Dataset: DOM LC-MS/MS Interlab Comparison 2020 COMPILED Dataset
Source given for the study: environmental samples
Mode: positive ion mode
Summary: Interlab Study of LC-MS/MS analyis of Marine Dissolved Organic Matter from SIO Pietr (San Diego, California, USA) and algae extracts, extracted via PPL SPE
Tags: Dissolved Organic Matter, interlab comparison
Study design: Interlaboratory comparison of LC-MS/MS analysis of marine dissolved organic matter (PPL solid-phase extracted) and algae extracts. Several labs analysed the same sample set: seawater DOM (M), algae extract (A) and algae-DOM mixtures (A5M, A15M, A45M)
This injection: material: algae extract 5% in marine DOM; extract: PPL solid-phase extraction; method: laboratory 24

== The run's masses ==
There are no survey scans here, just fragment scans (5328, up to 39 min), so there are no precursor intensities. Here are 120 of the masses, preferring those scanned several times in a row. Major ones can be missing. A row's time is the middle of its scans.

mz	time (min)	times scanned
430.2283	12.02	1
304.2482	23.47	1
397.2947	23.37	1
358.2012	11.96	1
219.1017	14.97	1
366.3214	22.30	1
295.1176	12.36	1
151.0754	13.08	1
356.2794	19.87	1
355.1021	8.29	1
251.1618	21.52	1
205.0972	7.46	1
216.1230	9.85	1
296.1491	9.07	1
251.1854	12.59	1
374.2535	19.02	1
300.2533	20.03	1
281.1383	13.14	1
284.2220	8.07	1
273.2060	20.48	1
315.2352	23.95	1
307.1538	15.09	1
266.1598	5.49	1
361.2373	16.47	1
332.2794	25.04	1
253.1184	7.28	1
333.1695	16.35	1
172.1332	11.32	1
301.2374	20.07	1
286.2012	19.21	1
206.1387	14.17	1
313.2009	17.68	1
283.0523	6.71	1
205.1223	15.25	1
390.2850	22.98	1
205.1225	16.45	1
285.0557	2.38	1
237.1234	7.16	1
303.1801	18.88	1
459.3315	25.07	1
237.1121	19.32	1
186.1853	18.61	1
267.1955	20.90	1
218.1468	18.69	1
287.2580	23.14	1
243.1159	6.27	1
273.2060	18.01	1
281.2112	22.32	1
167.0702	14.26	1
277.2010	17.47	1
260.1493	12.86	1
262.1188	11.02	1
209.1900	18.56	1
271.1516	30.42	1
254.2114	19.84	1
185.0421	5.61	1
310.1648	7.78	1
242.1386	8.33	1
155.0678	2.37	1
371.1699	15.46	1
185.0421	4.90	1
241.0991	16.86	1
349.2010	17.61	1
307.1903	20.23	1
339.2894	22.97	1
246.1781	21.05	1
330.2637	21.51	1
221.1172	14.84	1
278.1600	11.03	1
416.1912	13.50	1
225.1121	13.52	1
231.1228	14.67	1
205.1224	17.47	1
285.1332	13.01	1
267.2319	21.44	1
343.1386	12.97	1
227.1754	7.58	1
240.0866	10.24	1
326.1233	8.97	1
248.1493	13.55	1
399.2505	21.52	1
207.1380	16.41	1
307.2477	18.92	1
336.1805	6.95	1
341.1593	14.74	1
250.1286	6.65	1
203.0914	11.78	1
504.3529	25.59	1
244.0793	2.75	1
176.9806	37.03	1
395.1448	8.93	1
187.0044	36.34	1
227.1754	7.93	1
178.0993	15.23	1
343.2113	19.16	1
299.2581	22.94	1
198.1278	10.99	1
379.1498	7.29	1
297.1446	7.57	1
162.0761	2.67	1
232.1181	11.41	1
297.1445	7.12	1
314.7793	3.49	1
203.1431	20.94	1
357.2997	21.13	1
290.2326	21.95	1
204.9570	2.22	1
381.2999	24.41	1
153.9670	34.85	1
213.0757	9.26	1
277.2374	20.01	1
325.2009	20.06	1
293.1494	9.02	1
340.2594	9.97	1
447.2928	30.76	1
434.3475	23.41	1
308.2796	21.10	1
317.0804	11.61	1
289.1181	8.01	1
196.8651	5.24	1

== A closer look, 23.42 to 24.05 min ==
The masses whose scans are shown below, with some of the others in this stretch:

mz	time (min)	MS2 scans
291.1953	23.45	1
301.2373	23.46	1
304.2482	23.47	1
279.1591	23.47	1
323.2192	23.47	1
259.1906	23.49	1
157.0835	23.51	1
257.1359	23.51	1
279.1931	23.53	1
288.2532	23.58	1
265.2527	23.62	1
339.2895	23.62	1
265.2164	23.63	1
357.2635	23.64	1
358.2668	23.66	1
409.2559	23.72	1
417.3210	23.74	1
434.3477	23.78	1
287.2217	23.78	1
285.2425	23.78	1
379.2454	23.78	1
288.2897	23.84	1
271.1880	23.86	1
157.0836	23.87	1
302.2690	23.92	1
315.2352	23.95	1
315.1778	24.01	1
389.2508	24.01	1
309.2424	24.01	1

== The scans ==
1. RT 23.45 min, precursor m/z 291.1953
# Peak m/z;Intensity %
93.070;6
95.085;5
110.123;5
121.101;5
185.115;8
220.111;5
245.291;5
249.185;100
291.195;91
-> Best ion formula, uncertain: C18H27O3+. Confidence 0.82.
Assigned peaks: m/z 291.195 C18H27O3+ (precursor); m/z 249.185 C16H25O2+; m/z 121.101 C9H13+; m/z 95.085 C7H11+; m/z 93.070 C7H9+

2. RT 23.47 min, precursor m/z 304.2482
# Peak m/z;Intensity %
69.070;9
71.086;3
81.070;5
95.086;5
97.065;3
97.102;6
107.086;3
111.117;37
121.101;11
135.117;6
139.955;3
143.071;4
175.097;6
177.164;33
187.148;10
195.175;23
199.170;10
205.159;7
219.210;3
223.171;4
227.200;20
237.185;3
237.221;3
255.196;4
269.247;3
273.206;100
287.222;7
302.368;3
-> Ion C16H34NO4+, likely [M+NH4]+ of C16H30O4; structure open. Confidence 0.96.
Assigned peaks: m/z 287.222 C16H31O4+; m/z 273.206 C15H29O4+; m/z 227.200 C14H27O2+; m/z 205.159 C14H21O+; m/z 199.170 C12H23O2+; m/z 195.175 C13H23O+; m/z 187.148 C14H19+; m/z 177.164 C13H21+; m/z 175.097 C8H15O4+; m/z 135.117 C10H15+; m/z 121.101 C9H13+; m/z 111.117 C8H15+; m/z 97.102 C7H13+; m/z 95.086 C7H11+; m/z 81.070 C6H9+; m/z 69.070 C5H9+

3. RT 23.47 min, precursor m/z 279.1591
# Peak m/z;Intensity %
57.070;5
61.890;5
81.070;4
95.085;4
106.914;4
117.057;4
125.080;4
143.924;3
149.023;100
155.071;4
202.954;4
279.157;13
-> Ion C16H23O4+, likely [M+H]+ of C16H22O4; structure open. Confidence 0.96.
Assigned peaks: m/z 279.157 C16H23O4+ (precursor); m/z 155.071 C8H11O3+; m/z 149.023 C8H5O3+; m/z 57.070 C4H9+

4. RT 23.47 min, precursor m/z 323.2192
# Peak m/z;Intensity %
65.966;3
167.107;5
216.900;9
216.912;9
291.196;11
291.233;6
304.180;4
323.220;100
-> Ion formula C17H32NaO4+; adduct and structure open. This ion alone may not settle the call.

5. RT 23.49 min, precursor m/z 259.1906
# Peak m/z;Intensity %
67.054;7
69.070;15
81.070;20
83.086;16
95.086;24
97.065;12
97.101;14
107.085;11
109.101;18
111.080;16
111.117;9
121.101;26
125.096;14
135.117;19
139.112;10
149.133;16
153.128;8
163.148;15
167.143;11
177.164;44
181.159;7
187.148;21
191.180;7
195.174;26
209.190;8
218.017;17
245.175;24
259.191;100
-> [M+H]+ of C14H26O4; probably Tetradecanedioic acid, O=C(O)CCCCCCCCCCCCC(=O)O or a near isomer. Confidence 0.78.
Possible structures for C14H26O4 [M+H]+ (probability): 34% Tetradecanedioic acid, O=C(O)CCCCCCCCCCCCC(=O)O; 66% none of these
Assigned peaks: m/z 259.191 C14H27O4+ (precursor); m/z 245.175 C13H25O4+; m/z 195.174 C13H23O+; m/z 187.148 C14H19+; m/z 181.159 C12H21O+; m/z 177.164 C13H21+; m/z 167.143 C11H19O+; m/z 163.148 C12H19+; m/z 153.128 C10H17O+; m/z 149.133 C11H17+; m/z 139.112 C9H15O+; m/z 135.117 C10H15+; m/z 125.096 C8H13O+; m/z 121.101 C9H13+; m/z 111.117 C8H15+; m/z 111.080 C7H11O+; m/z 109.101 C8H13+; m/z 107.085 C8H11+; m/z 97.101 C7H13+; m/z 97.065 C6H9O+; m/z 95.086 C7H11+; m/z 83.086 C6H11+; m/z 81.070 C6H9+; m/z 69.070 C5H9+; m/z 67.054 C5H7+

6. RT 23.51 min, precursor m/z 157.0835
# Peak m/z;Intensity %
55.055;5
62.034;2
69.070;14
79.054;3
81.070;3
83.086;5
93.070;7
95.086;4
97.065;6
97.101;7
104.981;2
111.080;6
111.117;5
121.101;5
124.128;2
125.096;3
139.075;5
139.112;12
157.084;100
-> Ion C6H14NaO3+, likely [M+Na]+ of C6H14O3; structure open.

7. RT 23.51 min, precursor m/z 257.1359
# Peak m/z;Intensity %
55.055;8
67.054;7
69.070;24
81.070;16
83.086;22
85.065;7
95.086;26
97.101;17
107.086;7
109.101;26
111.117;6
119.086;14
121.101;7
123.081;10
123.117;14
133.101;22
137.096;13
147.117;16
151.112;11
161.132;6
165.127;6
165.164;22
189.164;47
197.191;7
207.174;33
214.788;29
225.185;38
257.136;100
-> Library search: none. Formula: undetermined. By mass alone: 147.117 C11H15+, 133.101 C10H13+, 121.101 C9H13+, 119.086 C9H11+, 111.117 C8H15+, 107.086 C8H11+, 97.101 C7H13+, 95.086 C7H11+, 85.065 C5H9O+, 83.086 C6H11+, 81.070 C6H9+, 69.070 C5H9+, 67.054 C5H7+, 55.055 C4H7+.

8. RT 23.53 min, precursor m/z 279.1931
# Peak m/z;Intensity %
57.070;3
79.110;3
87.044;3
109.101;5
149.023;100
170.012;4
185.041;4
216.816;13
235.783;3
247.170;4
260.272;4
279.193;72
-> Ion formula C15H28NaO3+; adduct and structure open. This ion alone may not settle the call.

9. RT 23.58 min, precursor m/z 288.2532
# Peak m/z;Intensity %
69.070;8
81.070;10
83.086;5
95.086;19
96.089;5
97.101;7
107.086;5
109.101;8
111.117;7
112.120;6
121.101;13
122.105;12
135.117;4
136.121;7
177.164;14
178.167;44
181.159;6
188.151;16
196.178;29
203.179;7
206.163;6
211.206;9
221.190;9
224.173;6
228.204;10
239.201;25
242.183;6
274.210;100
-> Ion C16H34NO3+, likely [M+NH4]+ of C16H30O3; structure open. Some main peaks are unassigned, so the spectrum may be mixed.

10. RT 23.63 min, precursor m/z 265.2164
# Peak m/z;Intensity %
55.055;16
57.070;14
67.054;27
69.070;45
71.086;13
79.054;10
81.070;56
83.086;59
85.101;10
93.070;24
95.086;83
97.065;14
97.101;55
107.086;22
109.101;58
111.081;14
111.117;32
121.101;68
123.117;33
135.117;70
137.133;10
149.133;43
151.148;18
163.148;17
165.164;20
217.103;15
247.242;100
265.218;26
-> Ion formula C17H29O2+; adduct and structure open. Confidence 1.00.
Assigned peaks: m/z 265.218 C17H29O2+ (precursor); m/z 165.164 C12H21+; m/z 163.148 C12H19+; m/z 151.148 C11H19+; m/z 149.133 C11H17+; m/z 137.133 C10H17+; m/z 135.117 C10H15+; m/z 123.117 C9H15+; m/z 121.101 C9H13+; m/z 111.117 C8H15+; m/z 111.081 C7H11O+; m/z 109.101 C8H13+; m/z 107.086 C8H11+; m/z 97.101 C7H13+; m/z 97.065 C6H9O+; m/z 95.086 C7H11+; m/z 93.070 C7H9+; m/z 85.101 C6H13+; m/z 83.086 C6H11+; m/z 81.070 C6H9+; m/z 79.054 C6H7+; m/z 71.086 C5H11+; m/z 69.070 C5H9+; m/z 67.054 C5H7+; m/z 57.070 C4H9+; m/z 55.055 C4H7+

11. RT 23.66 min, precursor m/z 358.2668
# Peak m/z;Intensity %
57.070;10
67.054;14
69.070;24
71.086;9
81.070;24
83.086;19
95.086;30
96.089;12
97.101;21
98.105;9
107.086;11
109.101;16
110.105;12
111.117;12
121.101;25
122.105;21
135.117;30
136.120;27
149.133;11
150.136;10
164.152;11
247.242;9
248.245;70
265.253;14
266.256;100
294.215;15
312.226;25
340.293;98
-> Ion formula C20H37O5+; adduct and structure open. What was isolated is the M+1 isotope of that ion.

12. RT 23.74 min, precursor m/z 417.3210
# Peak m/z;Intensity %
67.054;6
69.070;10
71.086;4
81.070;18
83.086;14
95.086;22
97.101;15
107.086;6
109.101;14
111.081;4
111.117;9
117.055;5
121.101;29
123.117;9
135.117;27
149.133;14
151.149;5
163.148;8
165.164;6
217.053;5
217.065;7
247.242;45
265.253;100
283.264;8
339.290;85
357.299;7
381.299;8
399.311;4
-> Ion C23H45O6+, likely [M+H]+ of C23H44O6; structure open. Confidence 0.99.
Assigned peaks: m/z 399.311 C23H43O5+; m/z 381.299 C23H41O4+; m/z 357.299 C21H41O4+; m/z 339.290 C21H39O3+; m/z 283.264 C18H35O2+; m/z 265.253 C18H33O+; m/z 165.164 C12H21+; m/z 163.148 C12H19+; m/z 151.149 C11H19+; m/z 149.133 C11H17+; m/z 135.117 C10H15+; m/z 123.117 C9H15+; m/z 121.101 C9H13+; m/z 117.055 C5H9O3+; m/z 111.117 C8H15+; m/z 109.101 C8H13+; m/z 107.086 C8H11+; m/z 97.101 C7H13+; m/z 95.086 C7H11+; m/z 83.086 C6H11+; m/z 81.070 C6H9+; m/z 71.086 C5H11+; m/z 69.070 C5H9+; m/z 67.054 C5H7+

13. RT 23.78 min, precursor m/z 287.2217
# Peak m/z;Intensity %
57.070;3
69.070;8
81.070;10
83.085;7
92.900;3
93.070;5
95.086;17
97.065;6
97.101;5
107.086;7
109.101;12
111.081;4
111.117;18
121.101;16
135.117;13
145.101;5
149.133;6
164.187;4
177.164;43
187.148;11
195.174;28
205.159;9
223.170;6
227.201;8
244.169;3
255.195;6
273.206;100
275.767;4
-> Ion C16H31O4+, likely [M+H]+ of C16H30O4; structure open. Confidence 0.96. Class: Fatty Acyls.
Assigned peaks: m/z 273.206 C15H29O4+; m/z 255.195 C15H27O3+; m/z 227.201 C14H27O2+; m/z 223.170 C14H23O2+; m/z 205.159 C14H21O+; m/z 195.174 C13H23O+; m/z 187.148 C14H19+; m/z 177.164 C13H21+; m/z 149.133 C11H17+; m/z 145.101 C11H13+; m/z 135.117 C10H15+; m/z 121.101 C9H13+; m/z 111.117 C8H15+; m/z 109.101 C8H13+; m/z 107.086 C8H11+; m/z 97.101 C7H13+; m/z 97.065 C6H9O+; m/z 95.086 C7H11+; m/z 93.070 C7H9+; m/z 83.085 C6H11+; m/z 81.070 C6H9+; m/z 69.070 C5H9+

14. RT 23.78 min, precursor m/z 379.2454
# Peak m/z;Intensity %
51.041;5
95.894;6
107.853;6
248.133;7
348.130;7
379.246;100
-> Best ion formula, uncertain: C20H36NaO5+. This ion alone may not settle the call.

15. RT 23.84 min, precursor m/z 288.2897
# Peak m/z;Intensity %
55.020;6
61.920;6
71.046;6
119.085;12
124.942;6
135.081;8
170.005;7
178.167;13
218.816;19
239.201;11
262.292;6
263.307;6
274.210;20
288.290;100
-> Ion formula C17H38NO2+; adduct and structure open. Possibly formed in the source.

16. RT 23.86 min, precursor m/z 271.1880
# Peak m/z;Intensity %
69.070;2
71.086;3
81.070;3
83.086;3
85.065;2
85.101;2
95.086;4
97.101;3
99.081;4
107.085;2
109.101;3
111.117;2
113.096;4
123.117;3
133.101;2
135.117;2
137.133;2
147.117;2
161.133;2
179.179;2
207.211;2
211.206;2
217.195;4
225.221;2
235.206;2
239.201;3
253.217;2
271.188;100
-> Ion C13H28NaO4+, likely [M+Na]+ of C13H28O4; structure open. This ion alone may not settle the call. Confidence 0.88.
Assigned peaks: m/z 271.188 C13H28NaO4+ (precursor); m/z 179.179 C13H23+; m/z 161.133 C12H17+; m/z 147.117 C11H15+; m/z 137.133 C10H17+; m/z 135.117 C10H15+; m/z 133.101 C10H13+; m/z 123.117 C9H15+; m/z 113.096 C7H13O+; m/z 111.117 C8H15+; m/z 109.101 C8H13+; m/z 107.085 C8H11+; m/z 99.081 C6H11O+; m/z 97.101 C7H13+; m/z 95.086 C7H11+; m/z 85.101 C6H13+; m/z 85.065 C5H9O+; m/z 83.086 C6H11+; m/z 81.070 C6H9+; m/z 71.086 C5H11+; m/z 69.070 C5H9+

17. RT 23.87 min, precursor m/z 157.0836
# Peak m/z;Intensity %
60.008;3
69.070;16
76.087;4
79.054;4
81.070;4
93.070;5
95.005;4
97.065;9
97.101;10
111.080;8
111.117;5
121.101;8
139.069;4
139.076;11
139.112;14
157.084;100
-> Ion C6H14NaO3+, likely [M+Na]+ of C6H14O3; structure open.

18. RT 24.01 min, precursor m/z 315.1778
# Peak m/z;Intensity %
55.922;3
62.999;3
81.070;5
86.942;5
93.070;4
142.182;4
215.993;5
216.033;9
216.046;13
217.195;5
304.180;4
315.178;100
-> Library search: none. Formula: undetermined. By mass alone: 93.070 C7H9+, 81.070 C6H9+.

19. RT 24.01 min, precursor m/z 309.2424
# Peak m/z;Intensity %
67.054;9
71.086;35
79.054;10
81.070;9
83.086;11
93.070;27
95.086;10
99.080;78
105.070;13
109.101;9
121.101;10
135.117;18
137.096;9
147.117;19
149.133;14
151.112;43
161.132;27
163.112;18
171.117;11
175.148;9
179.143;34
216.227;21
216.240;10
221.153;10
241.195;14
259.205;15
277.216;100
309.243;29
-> A weak lead: FA 18:3;O methyl ester, C19H32O3, [M+H]+. Confidence 0.69.
Assigned peaks: m/z 309.243 C19H33O3+ (precursor); m/z 277.216 C18H29O2+; m/z 259.205 C18H27O+; m/z 241.195 C18H25+; m/z 221.153 C14H21O2+; m/z 179.143 C12H19O+; m/z 175.148 C13H19+; m/z 163.112 C11H15O+; m/z 161.132 C12H17+; m/z 151.112 C10H15O+; m/z 149.133 C11H17+; m/z 147.117 C11H15+; m/z 137.096 C9H13O+; m/z 135.117 C10H15+; m/z 121.101 C9H13+; m/z 109.101 C8H13+; m/z 105.070 C8H9+; m/z 99.080 C6H11O+; m/z 95.086 C7H11+; m/z 93.070 C7H9+; m/z 83.086 C6H11+; m/z 81.070 C6H9+; m/z 79.054 C6H7+; m/z 71.086 C5H11+; m/z 67.054 C5H7+

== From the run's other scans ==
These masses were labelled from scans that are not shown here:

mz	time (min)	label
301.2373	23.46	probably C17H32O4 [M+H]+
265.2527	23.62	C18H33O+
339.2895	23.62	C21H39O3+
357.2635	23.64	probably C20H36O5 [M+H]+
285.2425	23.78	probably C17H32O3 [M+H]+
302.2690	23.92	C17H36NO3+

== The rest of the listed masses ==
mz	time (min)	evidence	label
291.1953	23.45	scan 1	tentatively C18H27O3+
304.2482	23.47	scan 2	probably C16H30O4 [M+NH4]+
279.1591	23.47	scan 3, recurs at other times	probably C16H22O4 [M+H]+ (perhaps background, or a peak's tail)
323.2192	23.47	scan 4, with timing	probably [M+Na]+ of the molecule that gives 301.2373 (C17H32O4)
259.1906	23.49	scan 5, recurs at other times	likely Tetradecanedioic acid or an isomer, C14H26O4 [M+H]+ (perhaps background, or a peak's tail)
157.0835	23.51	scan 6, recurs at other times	probably C6H14O3 [M+Na]+ (perhaps background, or a peak's tail)
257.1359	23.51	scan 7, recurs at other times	unassigned (perhaps background, or a peak's tail)
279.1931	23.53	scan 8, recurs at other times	probably C15H28NaO3+ (perhaps background, or a peak's tail)
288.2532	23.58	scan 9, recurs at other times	probably C16H30O3 [M+NH4]+ (the spectrum may be mixed) (perhaps background, or a peak's tail)
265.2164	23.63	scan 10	C17H29O2+
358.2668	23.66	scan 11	perhaps an isotope peak of C20H37O5+
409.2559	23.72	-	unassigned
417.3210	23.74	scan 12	probably C23H44O6 [M+H]+
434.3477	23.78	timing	probably [M+NH4]+ of the molecule that gives 417.3210 (C23H44O6)
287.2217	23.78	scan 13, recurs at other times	probably C16H30O4 [M+H]+ (perhaps background, or a peak's tail)
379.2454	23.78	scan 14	tentatively C20H36NaO5+
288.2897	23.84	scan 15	probably C17H38NO2+
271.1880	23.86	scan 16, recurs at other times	probably C13H28O4 [M+Na]+ (perhaps background, or a peak's tail)
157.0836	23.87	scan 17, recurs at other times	probably C6H14O3 [M+Na]+ (perhaps background, or a peak's tail)
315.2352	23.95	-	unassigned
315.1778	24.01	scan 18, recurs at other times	unassigned (perhaps background, or a peak's tail)
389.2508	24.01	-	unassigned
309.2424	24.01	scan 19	tentatively FA 18:3;O methyl ester, C19H32O3 [M+H]+

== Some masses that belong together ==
- At 23.46 min, 2 masses probably come from one molecule, C17H32O4: 301.2373 [M+H]+ and 323.2192 [M+Na]+.
- At 23.74 min, 2 masses probably come from one molecule, C23H44O6: 417.3210 [M+H]+ and 434.3477 [M+NH4]+.